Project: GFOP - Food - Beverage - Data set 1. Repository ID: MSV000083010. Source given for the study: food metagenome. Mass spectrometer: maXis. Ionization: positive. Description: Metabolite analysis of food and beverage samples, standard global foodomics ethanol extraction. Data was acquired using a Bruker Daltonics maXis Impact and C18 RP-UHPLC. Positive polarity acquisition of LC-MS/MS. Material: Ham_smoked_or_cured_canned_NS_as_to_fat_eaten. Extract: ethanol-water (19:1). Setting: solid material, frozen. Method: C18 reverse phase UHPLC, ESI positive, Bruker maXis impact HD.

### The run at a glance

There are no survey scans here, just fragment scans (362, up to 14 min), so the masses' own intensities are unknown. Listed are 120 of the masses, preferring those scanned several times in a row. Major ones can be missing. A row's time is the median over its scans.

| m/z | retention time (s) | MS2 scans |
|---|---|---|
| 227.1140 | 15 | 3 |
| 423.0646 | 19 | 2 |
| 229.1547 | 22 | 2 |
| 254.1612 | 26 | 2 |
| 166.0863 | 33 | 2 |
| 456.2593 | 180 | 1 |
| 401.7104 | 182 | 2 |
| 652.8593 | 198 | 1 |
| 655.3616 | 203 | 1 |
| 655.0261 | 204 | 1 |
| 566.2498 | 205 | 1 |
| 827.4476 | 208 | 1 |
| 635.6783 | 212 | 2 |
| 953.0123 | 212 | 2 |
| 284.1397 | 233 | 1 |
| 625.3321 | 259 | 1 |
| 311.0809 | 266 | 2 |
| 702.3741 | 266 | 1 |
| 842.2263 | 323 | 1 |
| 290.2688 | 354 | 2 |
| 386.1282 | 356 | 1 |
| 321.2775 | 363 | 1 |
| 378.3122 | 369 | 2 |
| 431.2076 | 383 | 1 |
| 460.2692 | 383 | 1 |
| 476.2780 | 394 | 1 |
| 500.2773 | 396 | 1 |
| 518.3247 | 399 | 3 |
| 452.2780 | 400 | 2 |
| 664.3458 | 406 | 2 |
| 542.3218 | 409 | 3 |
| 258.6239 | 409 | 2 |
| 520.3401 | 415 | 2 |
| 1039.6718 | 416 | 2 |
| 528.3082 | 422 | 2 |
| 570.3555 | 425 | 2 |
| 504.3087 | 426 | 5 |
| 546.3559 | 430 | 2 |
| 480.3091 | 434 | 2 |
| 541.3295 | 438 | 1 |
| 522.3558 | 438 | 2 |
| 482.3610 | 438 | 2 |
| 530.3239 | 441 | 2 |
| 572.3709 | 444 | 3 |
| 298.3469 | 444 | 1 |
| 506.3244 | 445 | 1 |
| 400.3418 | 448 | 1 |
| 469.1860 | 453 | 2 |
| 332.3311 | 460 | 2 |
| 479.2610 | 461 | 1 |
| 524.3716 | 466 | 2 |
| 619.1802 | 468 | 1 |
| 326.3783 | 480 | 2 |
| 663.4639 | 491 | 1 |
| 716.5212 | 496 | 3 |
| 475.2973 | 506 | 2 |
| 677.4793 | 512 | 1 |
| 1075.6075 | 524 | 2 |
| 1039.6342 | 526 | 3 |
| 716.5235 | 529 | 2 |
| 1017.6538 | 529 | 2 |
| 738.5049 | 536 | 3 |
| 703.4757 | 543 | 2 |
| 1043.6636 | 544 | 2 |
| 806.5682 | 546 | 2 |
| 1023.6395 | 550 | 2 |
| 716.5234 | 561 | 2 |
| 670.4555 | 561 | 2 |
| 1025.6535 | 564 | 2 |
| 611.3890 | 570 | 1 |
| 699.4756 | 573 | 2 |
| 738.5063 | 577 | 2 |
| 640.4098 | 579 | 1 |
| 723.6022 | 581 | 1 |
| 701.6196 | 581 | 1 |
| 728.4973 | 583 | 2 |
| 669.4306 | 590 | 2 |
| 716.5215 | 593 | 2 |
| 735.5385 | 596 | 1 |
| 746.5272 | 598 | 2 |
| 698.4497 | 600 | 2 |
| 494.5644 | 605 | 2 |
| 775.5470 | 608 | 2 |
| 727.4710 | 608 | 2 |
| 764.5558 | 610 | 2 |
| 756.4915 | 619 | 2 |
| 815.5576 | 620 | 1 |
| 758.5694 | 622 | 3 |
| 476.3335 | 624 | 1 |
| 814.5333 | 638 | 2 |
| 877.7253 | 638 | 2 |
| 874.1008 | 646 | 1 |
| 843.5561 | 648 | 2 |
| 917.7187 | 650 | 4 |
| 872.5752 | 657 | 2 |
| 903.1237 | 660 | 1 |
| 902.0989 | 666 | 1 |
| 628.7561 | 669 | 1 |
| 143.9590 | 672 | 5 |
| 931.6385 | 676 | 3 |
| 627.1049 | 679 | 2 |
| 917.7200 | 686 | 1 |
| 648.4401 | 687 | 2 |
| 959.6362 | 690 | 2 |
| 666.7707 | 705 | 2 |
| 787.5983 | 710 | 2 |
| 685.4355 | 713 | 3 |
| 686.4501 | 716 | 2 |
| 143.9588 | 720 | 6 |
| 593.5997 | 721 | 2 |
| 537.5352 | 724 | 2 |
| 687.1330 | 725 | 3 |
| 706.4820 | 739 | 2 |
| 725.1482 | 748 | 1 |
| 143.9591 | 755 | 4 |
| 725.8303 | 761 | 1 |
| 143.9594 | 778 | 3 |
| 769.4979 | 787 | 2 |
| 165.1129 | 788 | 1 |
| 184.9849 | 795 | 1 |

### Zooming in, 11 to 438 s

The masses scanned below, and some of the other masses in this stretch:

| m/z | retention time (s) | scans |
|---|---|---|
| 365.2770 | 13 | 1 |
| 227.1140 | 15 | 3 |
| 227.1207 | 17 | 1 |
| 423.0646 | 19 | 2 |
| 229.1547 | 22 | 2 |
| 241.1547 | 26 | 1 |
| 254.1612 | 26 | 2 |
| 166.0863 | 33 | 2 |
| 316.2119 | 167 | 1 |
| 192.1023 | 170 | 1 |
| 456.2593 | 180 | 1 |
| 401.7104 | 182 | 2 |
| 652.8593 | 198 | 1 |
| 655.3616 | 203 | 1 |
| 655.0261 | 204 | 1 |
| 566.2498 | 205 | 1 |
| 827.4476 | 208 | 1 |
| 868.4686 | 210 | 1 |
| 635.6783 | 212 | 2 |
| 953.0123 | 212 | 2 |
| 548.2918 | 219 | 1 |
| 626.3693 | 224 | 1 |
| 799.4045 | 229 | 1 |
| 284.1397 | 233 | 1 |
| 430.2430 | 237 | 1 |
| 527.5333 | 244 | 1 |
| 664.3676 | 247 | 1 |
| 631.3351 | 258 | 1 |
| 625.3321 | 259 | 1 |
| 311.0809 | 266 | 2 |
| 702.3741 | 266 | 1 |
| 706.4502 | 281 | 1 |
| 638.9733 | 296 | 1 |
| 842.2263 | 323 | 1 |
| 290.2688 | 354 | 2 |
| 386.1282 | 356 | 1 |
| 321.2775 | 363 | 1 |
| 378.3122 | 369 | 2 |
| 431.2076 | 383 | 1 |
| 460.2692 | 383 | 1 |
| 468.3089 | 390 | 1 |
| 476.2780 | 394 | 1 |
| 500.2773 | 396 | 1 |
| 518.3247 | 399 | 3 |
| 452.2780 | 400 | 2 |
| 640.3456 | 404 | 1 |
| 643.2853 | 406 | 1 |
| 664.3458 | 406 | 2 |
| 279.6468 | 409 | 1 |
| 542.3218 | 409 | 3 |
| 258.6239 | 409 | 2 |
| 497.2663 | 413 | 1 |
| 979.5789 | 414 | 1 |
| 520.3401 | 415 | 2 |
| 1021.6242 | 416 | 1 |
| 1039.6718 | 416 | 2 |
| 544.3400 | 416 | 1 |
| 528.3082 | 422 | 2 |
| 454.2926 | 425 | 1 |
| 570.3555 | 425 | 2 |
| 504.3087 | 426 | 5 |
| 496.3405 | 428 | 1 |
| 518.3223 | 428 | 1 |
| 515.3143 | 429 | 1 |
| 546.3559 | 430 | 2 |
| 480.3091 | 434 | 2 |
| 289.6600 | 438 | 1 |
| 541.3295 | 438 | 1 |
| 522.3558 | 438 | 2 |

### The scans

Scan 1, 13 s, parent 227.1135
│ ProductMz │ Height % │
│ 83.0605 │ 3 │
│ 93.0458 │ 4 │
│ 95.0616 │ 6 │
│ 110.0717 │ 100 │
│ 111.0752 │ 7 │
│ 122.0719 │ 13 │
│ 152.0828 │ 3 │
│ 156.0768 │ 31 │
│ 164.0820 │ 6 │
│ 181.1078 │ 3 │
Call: [M+H]+, C9H14N4O3, c1ncc(CC(N=C(O)CCN)C(=O)O)[nH]1, Carnosine [level 2] Stereochemistry is not determined.
Assigned peaks:
  m/z 164.0820 C8H10N3O+ loss of CH5NO2
  m/z 156.0768 C6H10N3O2+ loss of C3H5NO
  m/z 152.0828 C7H10N3O+ loss of C2H5NO2
  m/z 122.0719 C6H8N3+
  m/z 110.0717 C5H8N3+ histidine immonium
  m/z 95.0616 C5H7N2+
  m/z 93.0458 C5H5N2+
  m/z 83.0605 C4H7N2+

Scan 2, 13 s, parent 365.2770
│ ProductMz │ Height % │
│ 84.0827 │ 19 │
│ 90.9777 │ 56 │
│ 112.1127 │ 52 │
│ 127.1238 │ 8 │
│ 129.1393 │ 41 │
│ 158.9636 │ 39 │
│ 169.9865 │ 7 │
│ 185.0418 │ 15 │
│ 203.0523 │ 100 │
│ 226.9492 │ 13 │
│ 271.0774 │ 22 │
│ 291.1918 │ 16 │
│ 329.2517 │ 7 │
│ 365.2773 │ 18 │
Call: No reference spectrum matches. Formula: undetermined. Small ions: 129.1393 C7H17N2+, 127.1238 C7H15N2+, 112.1127 C7H14N+.

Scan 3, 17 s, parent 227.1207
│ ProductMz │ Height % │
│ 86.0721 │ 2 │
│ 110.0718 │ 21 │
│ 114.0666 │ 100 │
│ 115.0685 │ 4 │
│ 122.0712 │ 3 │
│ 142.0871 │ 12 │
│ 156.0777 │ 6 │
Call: Possibly a dimer of the ion at 114.0666. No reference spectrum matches. Formula: undetermined.

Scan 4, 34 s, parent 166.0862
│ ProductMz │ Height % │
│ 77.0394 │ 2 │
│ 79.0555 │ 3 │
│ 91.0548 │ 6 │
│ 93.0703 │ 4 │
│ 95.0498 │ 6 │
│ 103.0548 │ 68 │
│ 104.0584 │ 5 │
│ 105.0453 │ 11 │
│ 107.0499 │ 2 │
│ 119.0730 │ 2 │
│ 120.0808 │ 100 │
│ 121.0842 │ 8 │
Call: Level 2: Phenylalanine | C9H11NO2 | [M+H]+ | NC(Cc1ccccc1)C(=O)O.
Assigned peaks:
  m/z 120.0808 C8H10N+ phenylalanine immonium
  m/z 103.0548 C8H7+ loss of CH5NO2
  m/z 95.0498 C6H7O+ loss of C3H5NO
  m/z 93.0703 C7H9+ loss of C2H3NO2
  m/z 91.0548 C7H7+ benzyl/tropylium
  m/z 79.0555 C6H7+ loss of C3H5NO2

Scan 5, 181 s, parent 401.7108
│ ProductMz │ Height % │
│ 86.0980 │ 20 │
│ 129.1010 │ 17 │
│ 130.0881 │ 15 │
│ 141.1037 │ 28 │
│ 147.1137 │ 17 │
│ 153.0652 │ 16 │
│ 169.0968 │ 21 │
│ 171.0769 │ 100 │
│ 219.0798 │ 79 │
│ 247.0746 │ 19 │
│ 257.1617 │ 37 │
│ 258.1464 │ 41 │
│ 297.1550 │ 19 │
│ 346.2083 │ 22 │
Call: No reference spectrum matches. Formula: undetermined. Small ions: 171.0769 C7H11N2O3+, 147.1137 C6H15N2O2+.

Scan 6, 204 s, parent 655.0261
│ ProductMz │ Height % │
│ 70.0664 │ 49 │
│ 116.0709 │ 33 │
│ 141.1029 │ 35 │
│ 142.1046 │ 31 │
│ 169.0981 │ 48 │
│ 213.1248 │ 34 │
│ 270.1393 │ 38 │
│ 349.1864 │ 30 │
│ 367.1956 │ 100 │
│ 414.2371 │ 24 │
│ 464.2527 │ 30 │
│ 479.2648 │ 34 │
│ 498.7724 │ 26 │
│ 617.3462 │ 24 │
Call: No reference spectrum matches. Formula: undetermined. Small ions: 169.0981 C8H13N2O2+, 141.1029 C7H13N2O+, 116.0709 C5H10NO2+.

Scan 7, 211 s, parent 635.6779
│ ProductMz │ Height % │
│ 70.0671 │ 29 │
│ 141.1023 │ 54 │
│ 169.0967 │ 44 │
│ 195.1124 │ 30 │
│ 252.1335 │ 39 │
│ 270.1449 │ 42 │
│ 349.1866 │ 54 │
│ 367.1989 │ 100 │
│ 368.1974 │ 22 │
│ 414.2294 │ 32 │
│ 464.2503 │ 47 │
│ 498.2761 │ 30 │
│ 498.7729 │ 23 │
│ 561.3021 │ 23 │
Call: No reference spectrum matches. Formula: undetermined.

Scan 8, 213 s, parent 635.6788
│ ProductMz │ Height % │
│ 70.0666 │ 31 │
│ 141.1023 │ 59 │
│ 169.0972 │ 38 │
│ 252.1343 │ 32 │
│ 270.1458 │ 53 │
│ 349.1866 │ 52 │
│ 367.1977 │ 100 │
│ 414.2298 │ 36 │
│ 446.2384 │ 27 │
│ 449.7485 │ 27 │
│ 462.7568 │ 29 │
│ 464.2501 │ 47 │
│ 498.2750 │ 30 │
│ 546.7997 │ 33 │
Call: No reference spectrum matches. Formula: undetermined.

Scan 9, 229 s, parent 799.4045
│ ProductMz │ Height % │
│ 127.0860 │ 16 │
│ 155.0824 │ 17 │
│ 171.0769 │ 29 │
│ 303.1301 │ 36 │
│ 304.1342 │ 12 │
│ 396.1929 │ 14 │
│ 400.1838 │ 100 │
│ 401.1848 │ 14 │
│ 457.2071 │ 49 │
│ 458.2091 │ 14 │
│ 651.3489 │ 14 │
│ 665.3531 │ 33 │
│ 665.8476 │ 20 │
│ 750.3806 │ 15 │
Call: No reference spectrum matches. Formula: undetermined. Small ions: 171.0769 C7H11N2O3+, 155.0824 C7H11N2O2+.

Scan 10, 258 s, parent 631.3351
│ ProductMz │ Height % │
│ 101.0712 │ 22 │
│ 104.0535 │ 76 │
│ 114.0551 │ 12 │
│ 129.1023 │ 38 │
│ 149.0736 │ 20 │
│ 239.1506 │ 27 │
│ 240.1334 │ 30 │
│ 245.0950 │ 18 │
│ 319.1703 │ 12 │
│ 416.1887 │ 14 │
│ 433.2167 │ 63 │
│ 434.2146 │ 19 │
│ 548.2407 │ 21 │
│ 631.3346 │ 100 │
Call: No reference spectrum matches. Formula: undetermined. Small ions: 129.1023 C6H13N2O+, 114.0551 C5H8NO2+, 101.0712 C4H9N2O+.

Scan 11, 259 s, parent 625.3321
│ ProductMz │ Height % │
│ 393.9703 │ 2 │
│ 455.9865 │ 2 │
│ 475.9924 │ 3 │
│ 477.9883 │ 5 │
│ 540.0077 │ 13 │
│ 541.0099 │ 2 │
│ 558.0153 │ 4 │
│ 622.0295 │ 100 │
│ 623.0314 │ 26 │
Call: Ion formula probably C30H46N6NaO7+. Another ion of the same compound would help confirm this. Some main peaks are unassigned, so the spectrum may be mixed.

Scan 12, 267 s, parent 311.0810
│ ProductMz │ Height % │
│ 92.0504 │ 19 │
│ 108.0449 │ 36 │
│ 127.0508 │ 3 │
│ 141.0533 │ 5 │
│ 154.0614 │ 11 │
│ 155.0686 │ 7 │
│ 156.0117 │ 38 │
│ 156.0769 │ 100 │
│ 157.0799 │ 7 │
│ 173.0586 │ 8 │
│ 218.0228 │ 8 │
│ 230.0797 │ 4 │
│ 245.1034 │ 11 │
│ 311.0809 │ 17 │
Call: [M+H]+ of C12H14N4O4S, probably Sulfadimethoxine, COc1cc(NS(=O)(=O)c2ccc(N)cc2)nc(OC)n1. Estimated probability 0.79.
Assigned peaks:
  m/z 311.0809 C12H15N4O4S+ (precursor)
  m/z 245.1034 C12H13N4O2+ loss of H2O2S
  m/z 156.0769 C6H10N3O2+
  m/z 156.0117 C6H6NO2S+
  m/z 154.0614 C6H8N3O2+
  m/z 108.0449 C6H6NO+
  m/z 92.0504 C6H6N+
Candidates for C12H14N4O4S [M+H]+, with the chance of each:
  Sulfadimethoxine, COc1cc(NS(=O)(=O)c2ccc(N)cc2)nc(OC)n1 (79%)
  sulphamoprine, COc1cc(OC)nc(NS(=O)(=O)c2ccc(N)cc2)n1 (9%)
  Sulfadoxine, COc1ncnc(NS(=O)(=O)c2ccc(N)cc2)c1OC (5%)
  none of these (7%)

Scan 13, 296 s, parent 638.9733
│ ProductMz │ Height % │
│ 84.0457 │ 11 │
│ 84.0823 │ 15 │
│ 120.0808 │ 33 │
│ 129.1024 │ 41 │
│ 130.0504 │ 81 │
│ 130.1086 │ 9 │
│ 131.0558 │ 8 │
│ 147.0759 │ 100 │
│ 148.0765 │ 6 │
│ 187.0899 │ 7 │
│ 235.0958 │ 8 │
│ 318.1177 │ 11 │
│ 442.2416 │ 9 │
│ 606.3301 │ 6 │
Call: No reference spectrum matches. Formula: undetermined. Small ions: 130.0504 C5H8NO3+, 129.1024 C6H13N2O+, 120.0808 C8H10N+.

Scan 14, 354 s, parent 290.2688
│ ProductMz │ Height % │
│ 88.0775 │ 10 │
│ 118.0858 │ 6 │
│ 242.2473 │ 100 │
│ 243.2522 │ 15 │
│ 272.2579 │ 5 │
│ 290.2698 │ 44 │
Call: Composition C16H36NO3+; not identified further. This scan alone may not settle the call.

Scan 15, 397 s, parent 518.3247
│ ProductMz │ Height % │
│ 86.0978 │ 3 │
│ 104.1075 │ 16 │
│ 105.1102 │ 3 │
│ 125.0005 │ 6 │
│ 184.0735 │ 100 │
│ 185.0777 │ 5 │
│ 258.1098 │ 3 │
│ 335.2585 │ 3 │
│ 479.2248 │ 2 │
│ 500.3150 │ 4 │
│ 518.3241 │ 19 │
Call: Fragments are those of a lysophosphatidylcholine. Mass fits LPC 18:3, C26H48NO7P, as [M+H]+. The chain is known only by its carbons and double bonds.
Assigned peaks:
  m/z 518.3241 C26H49NO7P+ (precursor)
  m/z 500.3150 C26H47NO6P+ loss of H2O
  m/z 184.0735 C5H15NO4P+
  m/z 125.0005 C2H6O4P+
  m/z 104.1075 C5H14NO+

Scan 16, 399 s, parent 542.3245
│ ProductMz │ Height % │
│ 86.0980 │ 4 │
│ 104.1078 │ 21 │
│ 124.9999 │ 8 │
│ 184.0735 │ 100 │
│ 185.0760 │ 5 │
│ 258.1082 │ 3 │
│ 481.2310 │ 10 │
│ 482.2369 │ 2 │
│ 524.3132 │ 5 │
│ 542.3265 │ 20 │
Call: [M+H]+ of LPC 20:5, C28H48NO7P (rule-based lipid annotation).
Assigned peaks:
  m/z 542.3265 C28H49NO7P+ (precursor)
  m/z 184.0735 C5H15NO4P+
  m/z 124.9999 C2H6O4P+
  m/z 104.1078 C5H14NO+

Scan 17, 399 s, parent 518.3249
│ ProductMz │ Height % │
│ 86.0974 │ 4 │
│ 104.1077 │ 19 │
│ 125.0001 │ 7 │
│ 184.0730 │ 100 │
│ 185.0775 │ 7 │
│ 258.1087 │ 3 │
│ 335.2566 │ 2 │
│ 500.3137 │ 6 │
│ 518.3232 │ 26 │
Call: [M+H]+ of LPC 18:3, C26H48NO7P (rule-based lipid annotation). The chain is known only by its carbons and double bonds.
Assigned peaks:
  m/z 518.3232 C26H49NO7P+ (precursor)
  m/z 125.0001 C2H6O4P+
  m/z 104.1077 C5H14NO+
  m/z 86.0974 C5H12N+

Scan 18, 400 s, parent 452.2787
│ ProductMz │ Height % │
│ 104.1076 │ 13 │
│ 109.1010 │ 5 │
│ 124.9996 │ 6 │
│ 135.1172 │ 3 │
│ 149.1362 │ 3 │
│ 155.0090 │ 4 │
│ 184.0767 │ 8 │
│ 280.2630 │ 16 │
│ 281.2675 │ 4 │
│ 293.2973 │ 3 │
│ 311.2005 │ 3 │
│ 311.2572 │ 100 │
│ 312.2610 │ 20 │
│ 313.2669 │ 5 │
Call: Composition C21H43NO7P+; not identified further. This scan alone may not settle the call.

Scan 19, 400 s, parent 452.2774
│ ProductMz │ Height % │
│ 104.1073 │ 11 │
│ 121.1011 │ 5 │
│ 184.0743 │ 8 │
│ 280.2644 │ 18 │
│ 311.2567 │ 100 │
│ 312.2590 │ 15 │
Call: Composition C21H43NO7P+; not identified further.

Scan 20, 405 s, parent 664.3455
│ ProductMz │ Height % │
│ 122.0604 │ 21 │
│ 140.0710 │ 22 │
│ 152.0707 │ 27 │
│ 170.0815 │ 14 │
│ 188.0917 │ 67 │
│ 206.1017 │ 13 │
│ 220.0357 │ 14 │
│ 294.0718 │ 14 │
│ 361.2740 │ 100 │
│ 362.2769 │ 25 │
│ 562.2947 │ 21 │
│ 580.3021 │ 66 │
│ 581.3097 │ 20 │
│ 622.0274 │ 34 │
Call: Ion C31H55NO12P+, likely [M+H]+ of C31H54NO12P; structure open. Estimated probability 0.81.
Assigned peaks:
  m/z 581.3097 C27H50O11P+ loss of C4H5NO
  m/z 580.3021 C27H49O11P+•
  m/z 562.2947 C30H45NO7P+
  m/z 188.0917 C8H14NO4+
  m/z 170.0815 C8H12NO3+
  m/z 152.0707 C8H10NO2+
  m/z 140.0710 C7H10NO2+
  m/z 122.0604 C7H8NO+
Candidates for C31H54NO12P [M+H]+, with the chance of each:
  CCCCCC=CCC=CCC=CCC=CCCCC(=O)OC(CO)COP(=O)(O)OCCNCC1(O)OCC(O)C(O)C1O (in silico) (13%)
  CCCCCC=CCC=CCC=CCC=CCCCC(=O)OCC(O)COP(=O)(O)OCCNCC1(O)OCC(O)C(O)C1O (in silico) (6%)
  none of these (81%)

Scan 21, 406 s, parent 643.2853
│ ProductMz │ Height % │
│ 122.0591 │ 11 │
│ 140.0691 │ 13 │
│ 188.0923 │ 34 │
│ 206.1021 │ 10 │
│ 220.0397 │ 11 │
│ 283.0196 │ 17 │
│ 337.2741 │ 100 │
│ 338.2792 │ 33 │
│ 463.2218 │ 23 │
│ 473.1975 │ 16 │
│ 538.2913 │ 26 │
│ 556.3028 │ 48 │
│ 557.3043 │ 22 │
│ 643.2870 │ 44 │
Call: Ion C29H49NaO12P+, likely [M+Na]+ of C29H49O12P; structure open.

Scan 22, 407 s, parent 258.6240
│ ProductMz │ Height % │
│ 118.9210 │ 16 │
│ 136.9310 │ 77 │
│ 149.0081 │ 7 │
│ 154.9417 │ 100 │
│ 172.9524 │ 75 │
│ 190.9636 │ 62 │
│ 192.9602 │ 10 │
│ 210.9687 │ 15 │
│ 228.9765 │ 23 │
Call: Likely inorganic or metal-containing ion. Estimated probability 0.80.

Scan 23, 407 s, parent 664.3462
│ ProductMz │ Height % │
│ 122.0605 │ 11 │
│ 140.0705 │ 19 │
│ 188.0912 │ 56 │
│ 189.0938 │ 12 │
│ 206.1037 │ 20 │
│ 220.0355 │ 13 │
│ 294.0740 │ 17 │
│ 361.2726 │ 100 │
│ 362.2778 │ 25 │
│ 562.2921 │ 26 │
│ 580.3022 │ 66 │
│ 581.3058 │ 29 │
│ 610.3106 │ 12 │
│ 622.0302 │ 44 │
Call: Ion C31H55NO12P+, likely [M+H]+ of C31H54NO12P; structure open.

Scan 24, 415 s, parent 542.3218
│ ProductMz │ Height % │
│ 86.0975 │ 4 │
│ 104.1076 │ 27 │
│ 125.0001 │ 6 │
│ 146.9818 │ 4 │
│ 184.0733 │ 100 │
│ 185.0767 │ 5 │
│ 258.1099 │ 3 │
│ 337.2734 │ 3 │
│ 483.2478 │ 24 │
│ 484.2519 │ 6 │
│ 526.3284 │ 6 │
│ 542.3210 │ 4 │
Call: Composition C26H50NNaO7P+; not identified further. Estimated probability 0.97. Likely class: Glycerophospholipids.
Assigned peaks:
  m/z 542.3210 C26H50NNaO7P+ (precursor)
  m/z 104.1076 C5H14NO+
  m/z 86.0975 C5H12N+

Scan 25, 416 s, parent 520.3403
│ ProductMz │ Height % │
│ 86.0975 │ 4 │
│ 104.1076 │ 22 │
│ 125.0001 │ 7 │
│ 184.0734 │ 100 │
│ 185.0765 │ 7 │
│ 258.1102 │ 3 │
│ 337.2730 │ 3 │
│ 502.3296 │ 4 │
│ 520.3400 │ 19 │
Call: [M+H]+ of LPC 18:2, C26H50NO7P (rule-based lipid annotation).
Assigned peaks:
  m/z 520.3400 C26H51NO7P+ (precursor)
  m/z 184.0734 C5H15NO4P+
  m/z 125.0001 C2H6O4P+
  m/z 104.1076 C5H14NO+
  m/z 86.0975 C5H12N+

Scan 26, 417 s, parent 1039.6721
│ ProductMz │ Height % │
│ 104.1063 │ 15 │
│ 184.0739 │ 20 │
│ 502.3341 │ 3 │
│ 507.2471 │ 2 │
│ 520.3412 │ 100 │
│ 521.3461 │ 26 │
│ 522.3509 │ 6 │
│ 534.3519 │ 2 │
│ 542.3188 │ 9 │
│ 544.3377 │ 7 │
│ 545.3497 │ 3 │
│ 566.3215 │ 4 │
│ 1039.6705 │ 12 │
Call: Comes out with scan 25, and together they fit one molecule, C26H50NO7P, as [M+H]+ there and [2M+H]+ here. That would make the ion C52H101N2O14P2+.

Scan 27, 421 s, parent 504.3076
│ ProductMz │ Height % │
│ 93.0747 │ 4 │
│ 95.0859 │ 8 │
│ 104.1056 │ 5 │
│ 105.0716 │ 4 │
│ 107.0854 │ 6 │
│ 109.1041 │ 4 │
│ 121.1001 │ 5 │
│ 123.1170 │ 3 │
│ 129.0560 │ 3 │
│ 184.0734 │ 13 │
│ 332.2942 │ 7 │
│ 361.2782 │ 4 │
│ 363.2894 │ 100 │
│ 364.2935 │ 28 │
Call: Composition C25H47NO7P+; not identified further.

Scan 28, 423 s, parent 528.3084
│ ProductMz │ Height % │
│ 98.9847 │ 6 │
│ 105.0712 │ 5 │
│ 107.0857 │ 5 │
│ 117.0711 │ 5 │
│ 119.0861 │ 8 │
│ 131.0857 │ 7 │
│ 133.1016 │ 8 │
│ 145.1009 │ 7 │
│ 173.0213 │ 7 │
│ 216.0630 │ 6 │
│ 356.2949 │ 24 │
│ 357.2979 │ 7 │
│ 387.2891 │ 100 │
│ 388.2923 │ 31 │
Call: Lipid: LPE 22:5 (C27H46NO7P, [M+H]+). Double-bond position and branching are not determined.
Assigned peaks:
  m/z 173.0213 C3H10O6P+
  m/z 145.1009 C11H13+
  m/z 133.1016 C10H13+
  m/z 131.0857 C10H11+
  m/z 119.0861 C9H11+
  m/z 117.0711 C9H9+
  m/z 107.0857 C8H11+
  m/z 105.0712 C8H9+
  m/z 98.9847 H4O4P+

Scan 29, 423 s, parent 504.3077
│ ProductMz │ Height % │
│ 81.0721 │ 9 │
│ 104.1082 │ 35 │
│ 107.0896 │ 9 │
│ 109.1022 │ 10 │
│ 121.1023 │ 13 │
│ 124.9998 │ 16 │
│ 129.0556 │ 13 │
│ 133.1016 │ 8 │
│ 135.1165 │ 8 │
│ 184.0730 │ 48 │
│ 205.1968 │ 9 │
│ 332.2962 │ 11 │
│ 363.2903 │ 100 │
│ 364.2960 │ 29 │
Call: Composition C25H47NO7P+; not identified further. Estimated probability 0.99.
Assigned peaks:
  m/z 363.2903 C23H39O3+
  m/z 332.2962 C22H38NO+
  m/z 205.1968 C15H25+
  m/z 135.1165 C10H15+
  m/z 133.1016 C10H13+
  m/z 129.0556 C6H9O3+
  m/z 124.9998 C2H6O4P+
  m/z 121.1023 C9H13+
  m/z 109.1022 C8H13+
  m/z 104.1082 C5H14NO+

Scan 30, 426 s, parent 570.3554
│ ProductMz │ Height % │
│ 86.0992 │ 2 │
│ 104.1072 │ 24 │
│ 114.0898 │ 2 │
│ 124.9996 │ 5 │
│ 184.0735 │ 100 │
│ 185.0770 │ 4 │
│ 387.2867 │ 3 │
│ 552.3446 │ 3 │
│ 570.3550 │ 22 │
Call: lysophosphatidylcholine; LPC 22:5; C30H52NO7P; [M+H]+.
Assigned peaks:
  m/z 570.3550 C30H53NO7P+ (precursor)
  m/z 184.0735 C5H15NO4P+
  m/z 124.9996 C2H6O4P+
  m/z 104.1072 C5H14NO+

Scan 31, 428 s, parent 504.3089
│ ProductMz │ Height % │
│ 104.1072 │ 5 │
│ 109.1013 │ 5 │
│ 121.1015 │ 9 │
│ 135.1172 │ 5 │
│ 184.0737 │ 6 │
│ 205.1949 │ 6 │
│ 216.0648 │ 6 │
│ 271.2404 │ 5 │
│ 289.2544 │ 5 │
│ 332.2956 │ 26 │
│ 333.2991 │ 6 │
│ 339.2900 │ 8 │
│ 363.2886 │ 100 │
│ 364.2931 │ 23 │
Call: Composition C25H47NO7P+; not identified further.

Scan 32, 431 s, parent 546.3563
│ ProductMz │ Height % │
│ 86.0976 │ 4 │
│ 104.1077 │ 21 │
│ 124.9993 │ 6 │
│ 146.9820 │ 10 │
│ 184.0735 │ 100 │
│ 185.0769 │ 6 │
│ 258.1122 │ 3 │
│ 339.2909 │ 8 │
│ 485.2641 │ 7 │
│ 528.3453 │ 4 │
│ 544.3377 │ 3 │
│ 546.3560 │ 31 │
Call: Probably LPC 20:3, C28H52NO7P, as [M+H]+. Estimated probability 0.73.
Assigned peaks:
  m/z 546.3560 C28H53NO7P+ (precursor)
  m/z 528.3453 C28H51NO6P+ loss of H2O
  m/z 339.2909 C21H39O3+
  m/z 184.0735 C5H15NO4P+
  m/z 104.1077 C5H14NO+

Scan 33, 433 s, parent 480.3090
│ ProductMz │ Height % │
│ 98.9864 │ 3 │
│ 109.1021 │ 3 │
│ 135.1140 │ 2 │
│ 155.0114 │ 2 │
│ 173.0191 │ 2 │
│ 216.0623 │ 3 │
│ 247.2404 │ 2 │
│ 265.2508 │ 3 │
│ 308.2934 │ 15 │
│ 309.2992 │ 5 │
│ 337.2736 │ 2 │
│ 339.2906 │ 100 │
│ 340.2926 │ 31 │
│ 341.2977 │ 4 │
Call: LPE 18:1, C23H46NO7P, [M+H]+; lysophosphatidylethanolamine by its class-specific fragments. Double-bond position and branching are not determined.
Assigned peaks:
  m/z 339.2906 C21H39O3+

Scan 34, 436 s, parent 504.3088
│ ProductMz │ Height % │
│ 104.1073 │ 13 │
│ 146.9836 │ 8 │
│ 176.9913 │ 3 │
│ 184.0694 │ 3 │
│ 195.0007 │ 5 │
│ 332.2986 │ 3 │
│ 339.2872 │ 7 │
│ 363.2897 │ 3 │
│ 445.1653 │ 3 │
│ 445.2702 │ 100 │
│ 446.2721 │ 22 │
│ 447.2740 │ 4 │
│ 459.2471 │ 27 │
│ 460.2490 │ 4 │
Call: Composition C25H47NO7P+; not identified further. This scan alone may not settle the call.

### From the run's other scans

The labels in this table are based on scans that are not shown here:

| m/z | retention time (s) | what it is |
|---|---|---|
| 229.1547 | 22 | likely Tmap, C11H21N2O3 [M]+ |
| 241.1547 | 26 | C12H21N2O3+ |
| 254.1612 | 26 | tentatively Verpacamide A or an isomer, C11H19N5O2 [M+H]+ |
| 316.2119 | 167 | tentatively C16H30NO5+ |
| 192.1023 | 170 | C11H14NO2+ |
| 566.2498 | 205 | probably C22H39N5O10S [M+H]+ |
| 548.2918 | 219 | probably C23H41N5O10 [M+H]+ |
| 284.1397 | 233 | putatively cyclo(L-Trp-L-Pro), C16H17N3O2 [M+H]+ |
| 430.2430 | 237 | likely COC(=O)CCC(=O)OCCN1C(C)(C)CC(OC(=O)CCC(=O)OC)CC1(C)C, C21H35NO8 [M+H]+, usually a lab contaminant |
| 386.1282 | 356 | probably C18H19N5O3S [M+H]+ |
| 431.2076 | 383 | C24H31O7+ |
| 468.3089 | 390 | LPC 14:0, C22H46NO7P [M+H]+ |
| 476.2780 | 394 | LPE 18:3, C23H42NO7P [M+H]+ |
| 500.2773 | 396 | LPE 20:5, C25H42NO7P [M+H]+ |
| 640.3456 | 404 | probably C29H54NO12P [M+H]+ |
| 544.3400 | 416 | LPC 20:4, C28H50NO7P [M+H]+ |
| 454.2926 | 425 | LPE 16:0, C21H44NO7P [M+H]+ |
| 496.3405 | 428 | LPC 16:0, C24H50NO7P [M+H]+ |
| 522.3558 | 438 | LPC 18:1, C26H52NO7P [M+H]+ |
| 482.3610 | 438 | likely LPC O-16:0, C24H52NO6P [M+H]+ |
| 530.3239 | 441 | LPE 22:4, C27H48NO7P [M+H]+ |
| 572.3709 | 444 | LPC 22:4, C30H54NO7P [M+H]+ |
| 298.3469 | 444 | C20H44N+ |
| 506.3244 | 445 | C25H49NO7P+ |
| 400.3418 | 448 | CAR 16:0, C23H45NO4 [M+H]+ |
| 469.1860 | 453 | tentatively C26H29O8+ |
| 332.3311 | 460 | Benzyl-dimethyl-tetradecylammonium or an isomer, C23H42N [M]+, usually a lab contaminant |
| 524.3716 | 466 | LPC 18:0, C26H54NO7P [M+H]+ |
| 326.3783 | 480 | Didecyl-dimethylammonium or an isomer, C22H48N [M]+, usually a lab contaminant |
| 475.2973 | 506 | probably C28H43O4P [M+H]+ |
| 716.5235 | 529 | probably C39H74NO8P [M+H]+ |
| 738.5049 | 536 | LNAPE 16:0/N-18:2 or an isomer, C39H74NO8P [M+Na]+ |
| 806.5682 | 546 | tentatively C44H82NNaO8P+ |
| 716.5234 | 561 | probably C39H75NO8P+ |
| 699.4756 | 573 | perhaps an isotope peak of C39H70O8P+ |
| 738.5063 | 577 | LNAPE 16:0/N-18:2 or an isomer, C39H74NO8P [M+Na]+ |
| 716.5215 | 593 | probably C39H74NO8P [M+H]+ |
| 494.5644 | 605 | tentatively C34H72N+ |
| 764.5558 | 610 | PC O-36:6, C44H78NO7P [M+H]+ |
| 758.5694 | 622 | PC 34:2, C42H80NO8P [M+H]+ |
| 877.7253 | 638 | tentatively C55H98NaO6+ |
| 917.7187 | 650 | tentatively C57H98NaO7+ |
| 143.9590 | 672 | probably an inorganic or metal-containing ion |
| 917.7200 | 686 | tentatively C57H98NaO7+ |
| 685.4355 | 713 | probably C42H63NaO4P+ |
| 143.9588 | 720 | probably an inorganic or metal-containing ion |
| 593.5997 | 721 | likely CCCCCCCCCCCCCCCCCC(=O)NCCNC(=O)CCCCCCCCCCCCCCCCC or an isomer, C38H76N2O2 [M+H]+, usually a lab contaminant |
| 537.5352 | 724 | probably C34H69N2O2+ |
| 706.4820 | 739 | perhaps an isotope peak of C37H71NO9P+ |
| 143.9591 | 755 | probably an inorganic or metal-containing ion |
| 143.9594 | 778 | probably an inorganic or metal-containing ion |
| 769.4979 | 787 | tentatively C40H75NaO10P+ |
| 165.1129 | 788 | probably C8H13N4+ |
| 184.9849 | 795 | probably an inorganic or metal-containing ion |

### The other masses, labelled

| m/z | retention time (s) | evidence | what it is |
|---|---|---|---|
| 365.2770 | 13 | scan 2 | unknown |
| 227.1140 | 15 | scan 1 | putatively Carnosine, C9H14N4O3 [M+H]+ |
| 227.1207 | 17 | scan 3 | unknown |
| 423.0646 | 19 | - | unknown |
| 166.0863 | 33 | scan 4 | putatively Phenylalanine, C9H11NO2 [M+H]+ |
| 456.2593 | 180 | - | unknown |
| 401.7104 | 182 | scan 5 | unknown |
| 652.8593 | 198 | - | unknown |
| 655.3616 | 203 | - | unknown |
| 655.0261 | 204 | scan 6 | unknown |
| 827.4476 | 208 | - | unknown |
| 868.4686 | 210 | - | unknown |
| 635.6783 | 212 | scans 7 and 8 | unknown |
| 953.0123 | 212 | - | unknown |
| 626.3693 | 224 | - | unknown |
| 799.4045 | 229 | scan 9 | unknown |
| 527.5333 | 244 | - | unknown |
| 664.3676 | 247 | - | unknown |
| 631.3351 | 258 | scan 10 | unknown |
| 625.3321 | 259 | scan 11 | tentatively C30H46N6NaO7+ (the spectrum may be mixed) |
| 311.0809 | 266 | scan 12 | likely Sulfadimethoxine, C12H14N4O4S [M+H]+, often an added standard |
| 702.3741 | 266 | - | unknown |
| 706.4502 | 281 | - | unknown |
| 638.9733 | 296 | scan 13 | unknown |
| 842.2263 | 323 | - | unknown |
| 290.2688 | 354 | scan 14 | probably C16H36NO3+ |
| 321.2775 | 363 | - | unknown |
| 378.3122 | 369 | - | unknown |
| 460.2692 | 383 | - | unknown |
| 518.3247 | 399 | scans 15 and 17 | LPC 18:3, C26H48NO7P [M+H]+ |
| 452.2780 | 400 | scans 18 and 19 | probably C21H43NO7P+ |
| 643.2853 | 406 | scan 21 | probably C29H49O12P [M+Na]+ |
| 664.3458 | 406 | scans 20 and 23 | probably C31H54NO12P [M+H]+ |
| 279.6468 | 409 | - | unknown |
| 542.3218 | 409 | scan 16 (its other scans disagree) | LPC 20:5, C28H48NO7P [M+H]+ |
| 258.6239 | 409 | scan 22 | probably an inorganic or metal-containing ion |
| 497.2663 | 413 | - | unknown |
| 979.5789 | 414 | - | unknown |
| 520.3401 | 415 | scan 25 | LPC 18:2, C26H50NO7P [M+H]+ |
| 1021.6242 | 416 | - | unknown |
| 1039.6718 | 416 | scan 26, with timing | probably [2M+H]+ of the molecule that gives 520.3401 (LPC 18:2) |
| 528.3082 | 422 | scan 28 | LPE 22:5, C27H46NO7P [M+H]+ |
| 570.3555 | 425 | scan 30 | LPC 22:5, C30H52NO7P [M+H]+ |
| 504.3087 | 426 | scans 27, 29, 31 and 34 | probably C25H47NO7P+ |
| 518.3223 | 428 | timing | probably [M+Na]+ of the molecule that gives 496.3405 (LPC 16:0) |
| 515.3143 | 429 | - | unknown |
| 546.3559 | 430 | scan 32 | likely LPC 20:3, C28H52NO7P [M+H]+ |
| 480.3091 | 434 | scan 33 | LPE 18:1, C23H46NO7P [M+H]+ |
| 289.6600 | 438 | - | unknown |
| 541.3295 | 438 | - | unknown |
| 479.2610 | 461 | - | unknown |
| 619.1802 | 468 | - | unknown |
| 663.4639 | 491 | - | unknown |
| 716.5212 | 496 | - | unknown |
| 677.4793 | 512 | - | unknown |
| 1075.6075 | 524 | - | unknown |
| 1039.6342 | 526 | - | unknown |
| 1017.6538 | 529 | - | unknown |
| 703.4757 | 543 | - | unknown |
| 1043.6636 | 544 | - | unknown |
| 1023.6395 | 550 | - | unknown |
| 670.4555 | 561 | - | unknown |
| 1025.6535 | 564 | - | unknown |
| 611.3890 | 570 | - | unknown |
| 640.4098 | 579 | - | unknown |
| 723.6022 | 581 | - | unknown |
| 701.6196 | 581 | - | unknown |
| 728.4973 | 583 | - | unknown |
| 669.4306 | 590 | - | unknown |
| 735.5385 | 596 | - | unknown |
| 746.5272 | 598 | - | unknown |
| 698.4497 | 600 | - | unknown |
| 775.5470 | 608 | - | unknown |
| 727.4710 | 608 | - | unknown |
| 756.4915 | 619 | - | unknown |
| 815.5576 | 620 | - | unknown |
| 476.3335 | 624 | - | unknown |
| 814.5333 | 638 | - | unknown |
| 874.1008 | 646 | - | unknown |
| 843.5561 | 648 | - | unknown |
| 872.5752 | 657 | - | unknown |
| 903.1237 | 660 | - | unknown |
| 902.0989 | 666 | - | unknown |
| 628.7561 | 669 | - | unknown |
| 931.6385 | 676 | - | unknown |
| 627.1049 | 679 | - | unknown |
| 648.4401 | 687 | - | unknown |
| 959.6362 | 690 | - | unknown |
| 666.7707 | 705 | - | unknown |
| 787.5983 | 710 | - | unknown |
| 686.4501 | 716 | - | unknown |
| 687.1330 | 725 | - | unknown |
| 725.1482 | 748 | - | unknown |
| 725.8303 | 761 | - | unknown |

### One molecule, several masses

- At 415 s, 2 masses probably come from one molecule, LPC 18:2 (C26H50NO7P): 520.3401 [M+H]+ and 1039.6718 [2M+H]+.
- At 428 s, 2 masses probably come from one molecule, LPC 16:0 (C24H50NO7P): 496.3405 [M+H]+ and 518.3223 [M+Na]+.